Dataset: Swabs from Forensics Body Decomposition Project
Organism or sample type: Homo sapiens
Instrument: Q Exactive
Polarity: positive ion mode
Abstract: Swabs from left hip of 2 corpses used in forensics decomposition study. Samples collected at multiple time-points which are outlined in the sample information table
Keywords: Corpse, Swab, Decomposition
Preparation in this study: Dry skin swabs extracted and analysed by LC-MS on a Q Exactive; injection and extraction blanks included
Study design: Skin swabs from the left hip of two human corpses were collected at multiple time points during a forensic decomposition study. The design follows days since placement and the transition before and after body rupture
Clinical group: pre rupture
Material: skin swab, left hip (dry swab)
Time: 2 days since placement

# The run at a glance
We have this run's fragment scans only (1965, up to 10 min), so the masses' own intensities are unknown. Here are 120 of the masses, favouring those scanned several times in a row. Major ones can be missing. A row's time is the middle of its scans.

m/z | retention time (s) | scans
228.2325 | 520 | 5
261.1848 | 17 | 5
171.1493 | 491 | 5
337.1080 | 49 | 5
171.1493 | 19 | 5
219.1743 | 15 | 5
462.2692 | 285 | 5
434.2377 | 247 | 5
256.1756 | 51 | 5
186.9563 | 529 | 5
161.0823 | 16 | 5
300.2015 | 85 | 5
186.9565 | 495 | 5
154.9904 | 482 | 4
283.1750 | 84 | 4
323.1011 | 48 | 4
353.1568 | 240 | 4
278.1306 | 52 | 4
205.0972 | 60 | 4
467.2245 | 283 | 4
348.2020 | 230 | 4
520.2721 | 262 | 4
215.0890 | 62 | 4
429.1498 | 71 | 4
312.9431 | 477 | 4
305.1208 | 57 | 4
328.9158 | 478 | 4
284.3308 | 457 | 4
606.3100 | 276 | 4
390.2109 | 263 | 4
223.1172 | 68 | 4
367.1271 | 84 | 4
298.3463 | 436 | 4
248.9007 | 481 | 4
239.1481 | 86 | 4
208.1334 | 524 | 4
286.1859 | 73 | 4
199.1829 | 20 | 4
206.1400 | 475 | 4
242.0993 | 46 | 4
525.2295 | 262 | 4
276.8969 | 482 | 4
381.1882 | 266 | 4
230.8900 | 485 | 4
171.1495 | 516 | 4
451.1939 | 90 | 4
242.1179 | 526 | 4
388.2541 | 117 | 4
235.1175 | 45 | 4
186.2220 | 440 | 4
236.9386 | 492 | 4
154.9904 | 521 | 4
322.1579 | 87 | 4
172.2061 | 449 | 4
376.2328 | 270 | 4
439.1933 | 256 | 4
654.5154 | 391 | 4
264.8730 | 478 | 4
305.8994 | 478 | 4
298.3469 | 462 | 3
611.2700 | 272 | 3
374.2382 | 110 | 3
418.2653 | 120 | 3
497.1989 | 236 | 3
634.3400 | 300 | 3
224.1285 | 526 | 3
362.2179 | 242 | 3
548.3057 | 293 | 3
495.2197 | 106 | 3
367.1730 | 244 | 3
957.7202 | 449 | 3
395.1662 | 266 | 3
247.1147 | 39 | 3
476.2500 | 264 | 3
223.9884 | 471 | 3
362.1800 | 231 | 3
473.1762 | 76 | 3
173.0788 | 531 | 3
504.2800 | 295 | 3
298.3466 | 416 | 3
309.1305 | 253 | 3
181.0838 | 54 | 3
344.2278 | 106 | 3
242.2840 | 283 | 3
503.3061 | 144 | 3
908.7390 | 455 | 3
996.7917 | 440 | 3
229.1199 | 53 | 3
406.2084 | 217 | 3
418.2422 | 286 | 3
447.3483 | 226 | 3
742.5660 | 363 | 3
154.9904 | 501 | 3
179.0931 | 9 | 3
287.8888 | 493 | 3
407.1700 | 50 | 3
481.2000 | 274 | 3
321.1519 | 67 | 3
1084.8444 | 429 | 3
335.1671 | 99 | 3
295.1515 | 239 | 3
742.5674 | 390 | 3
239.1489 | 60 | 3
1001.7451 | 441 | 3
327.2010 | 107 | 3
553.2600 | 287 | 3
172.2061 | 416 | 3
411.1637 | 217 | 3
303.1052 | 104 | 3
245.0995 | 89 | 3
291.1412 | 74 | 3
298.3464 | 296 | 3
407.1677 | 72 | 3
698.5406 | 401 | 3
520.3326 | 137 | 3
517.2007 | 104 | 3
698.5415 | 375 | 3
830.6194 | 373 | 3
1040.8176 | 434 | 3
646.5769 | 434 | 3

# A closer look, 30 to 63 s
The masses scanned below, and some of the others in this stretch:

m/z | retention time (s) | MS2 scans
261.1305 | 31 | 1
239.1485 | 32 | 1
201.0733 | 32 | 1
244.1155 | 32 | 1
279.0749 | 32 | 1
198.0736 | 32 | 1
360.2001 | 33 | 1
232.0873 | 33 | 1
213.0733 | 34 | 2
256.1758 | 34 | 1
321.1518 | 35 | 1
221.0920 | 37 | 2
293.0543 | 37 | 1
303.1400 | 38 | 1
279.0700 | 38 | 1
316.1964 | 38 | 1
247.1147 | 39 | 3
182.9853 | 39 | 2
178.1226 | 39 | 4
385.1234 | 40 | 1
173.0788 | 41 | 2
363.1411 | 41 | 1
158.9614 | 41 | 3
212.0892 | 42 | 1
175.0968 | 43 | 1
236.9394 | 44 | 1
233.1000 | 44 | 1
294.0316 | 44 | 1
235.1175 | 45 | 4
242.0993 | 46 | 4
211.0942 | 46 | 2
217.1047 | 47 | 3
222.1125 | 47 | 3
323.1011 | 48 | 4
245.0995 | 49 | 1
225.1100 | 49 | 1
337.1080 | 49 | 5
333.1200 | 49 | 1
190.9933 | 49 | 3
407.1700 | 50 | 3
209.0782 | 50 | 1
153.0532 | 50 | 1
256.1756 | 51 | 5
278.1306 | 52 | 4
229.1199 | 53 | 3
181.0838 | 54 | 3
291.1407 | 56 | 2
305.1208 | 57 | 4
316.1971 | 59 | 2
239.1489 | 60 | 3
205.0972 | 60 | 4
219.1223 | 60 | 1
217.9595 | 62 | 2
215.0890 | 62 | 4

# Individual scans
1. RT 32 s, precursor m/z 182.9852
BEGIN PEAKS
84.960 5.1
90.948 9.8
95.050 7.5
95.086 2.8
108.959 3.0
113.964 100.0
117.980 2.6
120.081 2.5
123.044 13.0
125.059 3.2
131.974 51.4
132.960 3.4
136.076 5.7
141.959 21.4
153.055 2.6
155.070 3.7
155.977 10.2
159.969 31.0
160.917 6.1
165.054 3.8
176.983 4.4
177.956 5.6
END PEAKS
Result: Likely inorganic or metal-containing ion.

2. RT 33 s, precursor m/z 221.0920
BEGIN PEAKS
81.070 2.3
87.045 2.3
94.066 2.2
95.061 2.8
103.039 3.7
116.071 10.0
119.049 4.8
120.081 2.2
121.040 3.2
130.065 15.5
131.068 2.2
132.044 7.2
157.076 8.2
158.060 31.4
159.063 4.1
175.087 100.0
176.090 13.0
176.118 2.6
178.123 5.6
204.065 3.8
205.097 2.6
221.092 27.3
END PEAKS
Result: Tentatively Oxindolylalanine, NC(CC1C(=O)Nc2ccccc21)C(=O)O (C11H12N2O3, [M+H]+).
Peaks:
- 221.092 = precursor
- 175.087 = C10H11N2O+
- 158.060 = C10H8NO+
- 157.076 = C10H9N2+
- 132.044 = C8H6NO+
- 130.065 = C9H8N+
- 119.049 = C8H7O+
- 116.071 = C5H10NO2+
Structure candidates for C11H12N2O3 [M+H]+, most likely first:
- Oxindolylalanine, NC(CC1C(=O)Nc2ccccc21)C(=O)O (0.61)
- O=C(O)C1CC2c3ccccc3NOC2N1 (0.04)
- 2-(3-amino-2-oxo-3,4-dihydro-1H-quinolin-4-yl)acetic acid, NC1C(=O)Nc2ccccc2C1CC(=O)O (0.04)
- O=C(O)C1CC2(O)c3ccccc3NC2N1 (0.03)
- other (0.28)

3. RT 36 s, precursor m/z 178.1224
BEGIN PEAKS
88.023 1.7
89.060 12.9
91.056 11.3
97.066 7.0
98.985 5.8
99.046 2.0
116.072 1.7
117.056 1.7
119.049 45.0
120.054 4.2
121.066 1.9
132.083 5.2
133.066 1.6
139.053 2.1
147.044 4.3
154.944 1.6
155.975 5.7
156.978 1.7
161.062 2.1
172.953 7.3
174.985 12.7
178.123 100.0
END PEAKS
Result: The ion is C11H16NO+. This scan alone may not settle the call.

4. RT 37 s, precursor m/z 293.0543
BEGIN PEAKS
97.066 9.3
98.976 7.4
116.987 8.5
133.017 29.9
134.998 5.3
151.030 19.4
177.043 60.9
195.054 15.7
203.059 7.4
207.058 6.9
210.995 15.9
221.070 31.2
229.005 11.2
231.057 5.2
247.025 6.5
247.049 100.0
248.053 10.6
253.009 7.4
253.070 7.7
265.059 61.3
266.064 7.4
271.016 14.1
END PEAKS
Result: Reads as calcium adduct ion (CaC9H17O8+).

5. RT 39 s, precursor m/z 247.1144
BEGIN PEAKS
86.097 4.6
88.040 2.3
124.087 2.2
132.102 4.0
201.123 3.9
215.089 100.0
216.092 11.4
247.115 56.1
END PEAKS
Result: Tentative composition C9H20NaO6+. This scan alone may not settle the call.
Peaks:
- 247.115 = precursor
- 215.089 = C8H16NaO5+

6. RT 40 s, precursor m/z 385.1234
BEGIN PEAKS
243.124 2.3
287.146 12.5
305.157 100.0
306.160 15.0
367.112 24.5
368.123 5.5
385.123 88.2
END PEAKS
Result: Likely hexaethylene glycol monophosphate, O=P(O)(O)OCCOCCOCCOCCOCCOCCO (C12H27O10P, [M+Na]+).
Peaks:
- 385.123 = precursor
- 367.112 = C12H25NaO9P+
- 305.157 = C12H26NaO7+
- 287.146 = C12H24NaO6+
Structure candidates for C12H27O10P [M+Na]+, most likely first:
- hexaethylene glycol monophosphate, O=P(O)(O)OCCOCCOCCOCCOCCOCCO (0.72)
- other (0.28)

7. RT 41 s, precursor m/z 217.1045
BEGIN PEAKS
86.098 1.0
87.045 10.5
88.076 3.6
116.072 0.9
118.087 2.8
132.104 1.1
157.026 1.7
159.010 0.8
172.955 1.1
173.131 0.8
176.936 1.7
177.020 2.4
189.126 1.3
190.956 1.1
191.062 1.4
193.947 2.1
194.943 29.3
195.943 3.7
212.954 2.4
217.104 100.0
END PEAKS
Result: Likely inorganic or metal-containing ion.

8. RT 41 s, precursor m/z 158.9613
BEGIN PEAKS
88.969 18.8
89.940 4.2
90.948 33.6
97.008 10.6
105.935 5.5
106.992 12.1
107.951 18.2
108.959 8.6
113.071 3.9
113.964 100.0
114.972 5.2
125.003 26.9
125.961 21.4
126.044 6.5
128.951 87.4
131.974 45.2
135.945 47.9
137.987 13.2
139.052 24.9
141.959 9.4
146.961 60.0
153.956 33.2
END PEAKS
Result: Likely salt cluster ion.

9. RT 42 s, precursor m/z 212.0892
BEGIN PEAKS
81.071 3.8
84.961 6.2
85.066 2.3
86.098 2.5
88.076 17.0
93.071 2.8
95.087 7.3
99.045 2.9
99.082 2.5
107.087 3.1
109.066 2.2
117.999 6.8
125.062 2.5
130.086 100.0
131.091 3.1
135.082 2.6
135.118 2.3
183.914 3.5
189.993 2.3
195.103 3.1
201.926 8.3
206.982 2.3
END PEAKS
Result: C8H15NNaO4+; most likely C8H15NO4 as [M+Na]+. No structure assigned. Class: Carboxylic acids and derivatives. This scan alone may not settle the call.
Peaks:
- 130.086 = C6H12NO2+
- 88.076 = C4H10NO+
Structure candidates for C8H15NO4 [M+Na]+, most likely first:
- CC(=O)OCCN(CCO)C(C)=O (in silico) (0.11)
- other (0.89)

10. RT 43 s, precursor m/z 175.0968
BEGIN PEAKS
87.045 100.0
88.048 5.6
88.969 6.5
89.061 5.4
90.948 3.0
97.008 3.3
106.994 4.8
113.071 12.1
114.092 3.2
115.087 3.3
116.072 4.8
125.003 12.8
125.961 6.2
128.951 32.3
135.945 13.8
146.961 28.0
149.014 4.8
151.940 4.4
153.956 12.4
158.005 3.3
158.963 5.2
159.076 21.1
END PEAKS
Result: Small ions: 159.076 C6H11N2O3+, 113.071 C5H9N2O+, 87.045 C4H7O2+.

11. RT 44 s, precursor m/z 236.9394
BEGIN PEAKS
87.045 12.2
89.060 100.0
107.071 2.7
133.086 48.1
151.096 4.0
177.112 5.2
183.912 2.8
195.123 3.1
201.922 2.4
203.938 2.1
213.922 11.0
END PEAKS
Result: Likely inorganic or metal-containing ion. This scan alone may not settle the call.

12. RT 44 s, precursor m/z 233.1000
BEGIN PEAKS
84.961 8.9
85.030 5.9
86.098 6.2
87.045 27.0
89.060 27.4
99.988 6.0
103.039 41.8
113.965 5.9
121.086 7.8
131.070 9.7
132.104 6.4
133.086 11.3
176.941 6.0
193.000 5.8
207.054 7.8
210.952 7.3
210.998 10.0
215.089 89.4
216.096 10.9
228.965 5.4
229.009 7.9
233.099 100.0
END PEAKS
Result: Mass differences fit H2O to 215.089. Small ions: 121.086 C5H13O3+, 89.060 C4H9O2+. Often a marker: 89.060 (polyethylene glycol unit); isomers are possible.

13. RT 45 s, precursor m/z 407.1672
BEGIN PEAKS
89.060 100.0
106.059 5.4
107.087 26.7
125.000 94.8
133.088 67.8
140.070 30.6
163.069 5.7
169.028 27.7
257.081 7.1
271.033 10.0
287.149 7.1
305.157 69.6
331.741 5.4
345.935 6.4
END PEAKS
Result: Tentative composition C14H32O11P+. Another ion of the same compound would help confirm this.
Peaks:
- 125.000 = C2H6O4P+
- 89.060 = C4H9O2+

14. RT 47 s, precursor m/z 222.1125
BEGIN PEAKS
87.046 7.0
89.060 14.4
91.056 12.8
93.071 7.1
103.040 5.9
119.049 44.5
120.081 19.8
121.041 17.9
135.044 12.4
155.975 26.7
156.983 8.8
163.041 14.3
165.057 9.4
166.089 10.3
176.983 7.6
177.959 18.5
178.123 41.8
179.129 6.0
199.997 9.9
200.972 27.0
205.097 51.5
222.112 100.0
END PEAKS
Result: The ion is C12H16NO3+.

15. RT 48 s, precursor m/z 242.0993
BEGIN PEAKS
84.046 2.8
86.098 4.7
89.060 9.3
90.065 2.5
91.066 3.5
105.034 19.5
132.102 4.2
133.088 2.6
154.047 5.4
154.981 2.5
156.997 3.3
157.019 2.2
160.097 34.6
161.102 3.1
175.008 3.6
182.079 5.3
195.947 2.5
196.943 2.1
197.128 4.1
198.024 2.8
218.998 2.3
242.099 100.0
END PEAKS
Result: Tentative composition C9H17NNaO5+. Another ion of the same compound would help confirm this.
Peaks:
- 242.099 = precursor
- 182.079 = C7H13NNaO3+
- 160.097 = C7H14NO3+
- 154.047 = C5H9NNaO3+
- 132.102 = C6H14NO2+
- 105.034 = C7H5O+
- 89.060 = C4H9O2+

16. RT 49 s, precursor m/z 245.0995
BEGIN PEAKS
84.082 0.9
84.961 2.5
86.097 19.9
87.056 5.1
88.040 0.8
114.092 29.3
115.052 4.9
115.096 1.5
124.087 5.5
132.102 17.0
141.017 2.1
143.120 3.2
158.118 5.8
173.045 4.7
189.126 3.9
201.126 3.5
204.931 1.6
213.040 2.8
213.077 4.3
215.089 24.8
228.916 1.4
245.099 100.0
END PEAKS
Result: Mass differences fit CH2O to 215.089. Small ions: 124.087 C6H10N3+, 114.092 C6H12NO+, 87.056 C3H7N2O+, 86.097 C5H12N+. Often a marker: 86.097 (leucine or isoleucine immonium); isomers are possible.

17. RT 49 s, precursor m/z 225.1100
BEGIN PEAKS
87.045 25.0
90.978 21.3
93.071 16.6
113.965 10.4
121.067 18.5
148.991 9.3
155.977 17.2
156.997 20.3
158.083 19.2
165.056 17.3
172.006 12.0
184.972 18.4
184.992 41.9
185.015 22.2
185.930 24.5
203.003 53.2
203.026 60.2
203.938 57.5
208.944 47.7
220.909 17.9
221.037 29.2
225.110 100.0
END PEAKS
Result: Tentative composition C10H18NaO4+. The call may need more than this one scan. Some main peaks are unassigned, so the spectrum may be mixed.

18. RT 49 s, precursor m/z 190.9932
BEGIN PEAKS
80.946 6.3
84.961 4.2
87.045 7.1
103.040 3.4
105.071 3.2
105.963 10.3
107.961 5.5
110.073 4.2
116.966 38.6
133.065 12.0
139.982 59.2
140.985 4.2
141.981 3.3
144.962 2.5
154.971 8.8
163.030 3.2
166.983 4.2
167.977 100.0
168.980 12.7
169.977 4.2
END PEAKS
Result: Likely inorganic or metal-containing ion.

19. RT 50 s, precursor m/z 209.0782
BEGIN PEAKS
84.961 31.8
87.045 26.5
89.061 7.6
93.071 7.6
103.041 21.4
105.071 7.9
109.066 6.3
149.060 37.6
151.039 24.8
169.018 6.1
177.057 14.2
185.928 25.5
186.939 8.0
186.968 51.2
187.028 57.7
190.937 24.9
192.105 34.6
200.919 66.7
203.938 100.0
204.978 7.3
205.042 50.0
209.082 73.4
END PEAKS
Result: Small ions: 109.066 C7H9O+, 87.045 C4H7O2+.

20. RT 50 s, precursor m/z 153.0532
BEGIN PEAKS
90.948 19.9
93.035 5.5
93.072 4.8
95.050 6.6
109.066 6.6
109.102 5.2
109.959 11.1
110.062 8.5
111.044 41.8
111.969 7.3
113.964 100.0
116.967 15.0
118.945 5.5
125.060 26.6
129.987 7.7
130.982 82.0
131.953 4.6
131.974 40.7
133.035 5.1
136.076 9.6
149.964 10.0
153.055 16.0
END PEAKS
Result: Small ions: 125.060 C7H9O2+, 111.044 C6H7O2+.

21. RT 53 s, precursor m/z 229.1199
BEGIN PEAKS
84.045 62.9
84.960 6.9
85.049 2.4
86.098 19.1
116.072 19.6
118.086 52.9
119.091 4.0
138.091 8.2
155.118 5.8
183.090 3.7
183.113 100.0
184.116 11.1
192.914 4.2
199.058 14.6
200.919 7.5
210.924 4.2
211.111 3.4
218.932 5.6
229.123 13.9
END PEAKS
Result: Small ions: 118.086 C5H12NO2+, 84.045 C4H6NO+. Often a marker: 84.045 (glutamate or glutamine fragment); isomers are possible.

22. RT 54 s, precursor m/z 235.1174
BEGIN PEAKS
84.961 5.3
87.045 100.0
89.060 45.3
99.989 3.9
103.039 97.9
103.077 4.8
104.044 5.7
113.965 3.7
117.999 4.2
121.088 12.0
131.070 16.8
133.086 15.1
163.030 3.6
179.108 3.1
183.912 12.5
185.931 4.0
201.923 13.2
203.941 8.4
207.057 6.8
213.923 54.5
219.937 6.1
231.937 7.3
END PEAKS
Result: C10H19O6+; most likely C10H18O6 as [M+H]+. No structure assigned.
Peaks:
- 131.070 = C6H11O3+
- 103.039 = C4H7O3+
- 89.060 = C4H9O2+
- 87.045 = C4H7O2+

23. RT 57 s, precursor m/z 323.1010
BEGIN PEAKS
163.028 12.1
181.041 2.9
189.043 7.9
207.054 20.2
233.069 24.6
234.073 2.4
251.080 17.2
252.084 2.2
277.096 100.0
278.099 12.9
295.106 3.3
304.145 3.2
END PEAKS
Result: Likely metal adduct ion.

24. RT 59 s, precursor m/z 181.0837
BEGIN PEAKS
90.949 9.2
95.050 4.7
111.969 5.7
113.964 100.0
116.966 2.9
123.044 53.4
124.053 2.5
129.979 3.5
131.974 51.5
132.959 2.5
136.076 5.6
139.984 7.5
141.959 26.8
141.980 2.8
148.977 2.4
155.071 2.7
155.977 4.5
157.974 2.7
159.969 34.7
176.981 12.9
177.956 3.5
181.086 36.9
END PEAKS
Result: Tentative composition C8H14NaO3+. The call may need more than this one scan. Some main peaks are unassigned, so the spectrum may be mixed.

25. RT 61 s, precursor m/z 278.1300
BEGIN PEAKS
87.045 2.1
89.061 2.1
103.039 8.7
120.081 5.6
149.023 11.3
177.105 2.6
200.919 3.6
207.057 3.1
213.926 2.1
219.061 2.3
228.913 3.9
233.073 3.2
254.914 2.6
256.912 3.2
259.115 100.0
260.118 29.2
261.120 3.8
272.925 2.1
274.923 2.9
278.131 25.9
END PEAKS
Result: Small ions: 120.081 C8H10N+.

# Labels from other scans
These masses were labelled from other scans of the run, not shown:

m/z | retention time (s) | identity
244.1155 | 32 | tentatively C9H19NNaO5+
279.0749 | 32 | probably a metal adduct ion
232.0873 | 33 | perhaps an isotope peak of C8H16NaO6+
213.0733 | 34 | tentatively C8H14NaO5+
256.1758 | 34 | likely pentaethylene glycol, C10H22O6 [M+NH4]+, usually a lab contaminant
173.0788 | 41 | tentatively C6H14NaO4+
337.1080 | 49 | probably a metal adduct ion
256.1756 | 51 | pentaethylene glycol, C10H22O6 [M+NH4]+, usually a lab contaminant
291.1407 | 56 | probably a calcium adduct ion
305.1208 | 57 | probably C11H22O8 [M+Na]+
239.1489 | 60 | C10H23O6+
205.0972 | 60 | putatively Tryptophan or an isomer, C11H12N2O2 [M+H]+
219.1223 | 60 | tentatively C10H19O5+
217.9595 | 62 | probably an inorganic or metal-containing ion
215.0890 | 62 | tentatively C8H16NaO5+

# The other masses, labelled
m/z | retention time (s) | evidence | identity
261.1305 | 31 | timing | probably [M+Na]+ of the molecule that gives 256.1758 (likely pentaethylene glycol), usually a lab contaminant
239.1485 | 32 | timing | probably [M+H]+ of the molecule that gives 256.1758 (likely pentaethylene glycol), usually a lab contaminant
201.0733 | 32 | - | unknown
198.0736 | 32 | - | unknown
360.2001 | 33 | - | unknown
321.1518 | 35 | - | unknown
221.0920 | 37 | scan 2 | tentatively Oxindolylalanine, C11H12N2O3 [M+H]+
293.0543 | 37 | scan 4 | probably a calcium adduct ion
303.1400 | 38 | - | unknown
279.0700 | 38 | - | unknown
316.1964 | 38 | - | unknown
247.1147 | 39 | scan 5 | tentatively C9H20NaO6+
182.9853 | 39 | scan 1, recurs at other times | probably an inorganic or metal-containing ion (perhaps background, or a peak's tail)
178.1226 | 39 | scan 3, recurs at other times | probably C11H16NO+ (perhaps background, or a peak's tail)
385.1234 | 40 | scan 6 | likely hexaethylene glycol monophosphate, C12H27O10P [M+Na]+, usually a lab contaminant
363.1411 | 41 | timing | probably [M+H]+ of the molecule that gives 385.1234 (likely hexaethylene glycol monophosphate), usually a lab contaminant
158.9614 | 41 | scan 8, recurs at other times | probably a salt cluster ion (perhaps background, or a peak's tail)
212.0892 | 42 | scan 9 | probably C8H15NO4 [M+Na]+
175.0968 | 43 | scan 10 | unknown
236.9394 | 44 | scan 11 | probably an inorganic or metal-containing ion
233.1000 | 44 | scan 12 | unknown
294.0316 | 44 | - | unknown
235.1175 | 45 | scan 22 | probably C10H18O6 [M+H]+
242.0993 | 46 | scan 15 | tentatively C9H17NNaO5+
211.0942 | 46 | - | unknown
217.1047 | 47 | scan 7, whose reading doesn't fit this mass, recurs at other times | unknown (perhaps background, or a peak's tail)
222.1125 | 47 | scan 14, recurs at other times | probably C12H16NO3+ (perhaps background, or a peak's tail)
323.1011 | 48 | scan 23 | probably a metal adduct ion
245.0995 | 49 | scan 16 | unknown
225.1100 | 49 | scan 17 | tentatively C10H18NaO4+ (the spectrum may be mixed)
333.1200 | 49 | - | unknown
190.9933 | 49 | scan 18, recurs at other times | probably an inorganic or metal-containing ion (perhaps background, or a peak's tail)
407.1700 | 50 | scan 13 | tentatively C14H32O11P+
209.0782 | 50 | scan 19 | unknown
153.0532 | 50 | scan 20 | unknown
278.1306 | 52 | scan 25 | unknown
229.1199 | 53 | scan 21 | unknown
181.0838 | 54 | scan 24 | tentatively C8H14NaO3+ (the spectrum may be mixed)
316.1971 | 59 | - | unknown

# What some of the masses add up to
- At 34 s, 3 masses probably come from one molecule, likely pentaethylene glycol (C10H22O6), usually a lab contaminant: 256.1758 [M+NH4]+, 239.1485 [M+H]+ and 261.1305 [M+Na]+.
- At 40 s, 2 masses probably come from one molecule, likely hexaethylene glycol monophosphate (C12H27O10P), usually a lab contaminant: 385.1234 [M+Na]+ and 363.1411 [M+H]+.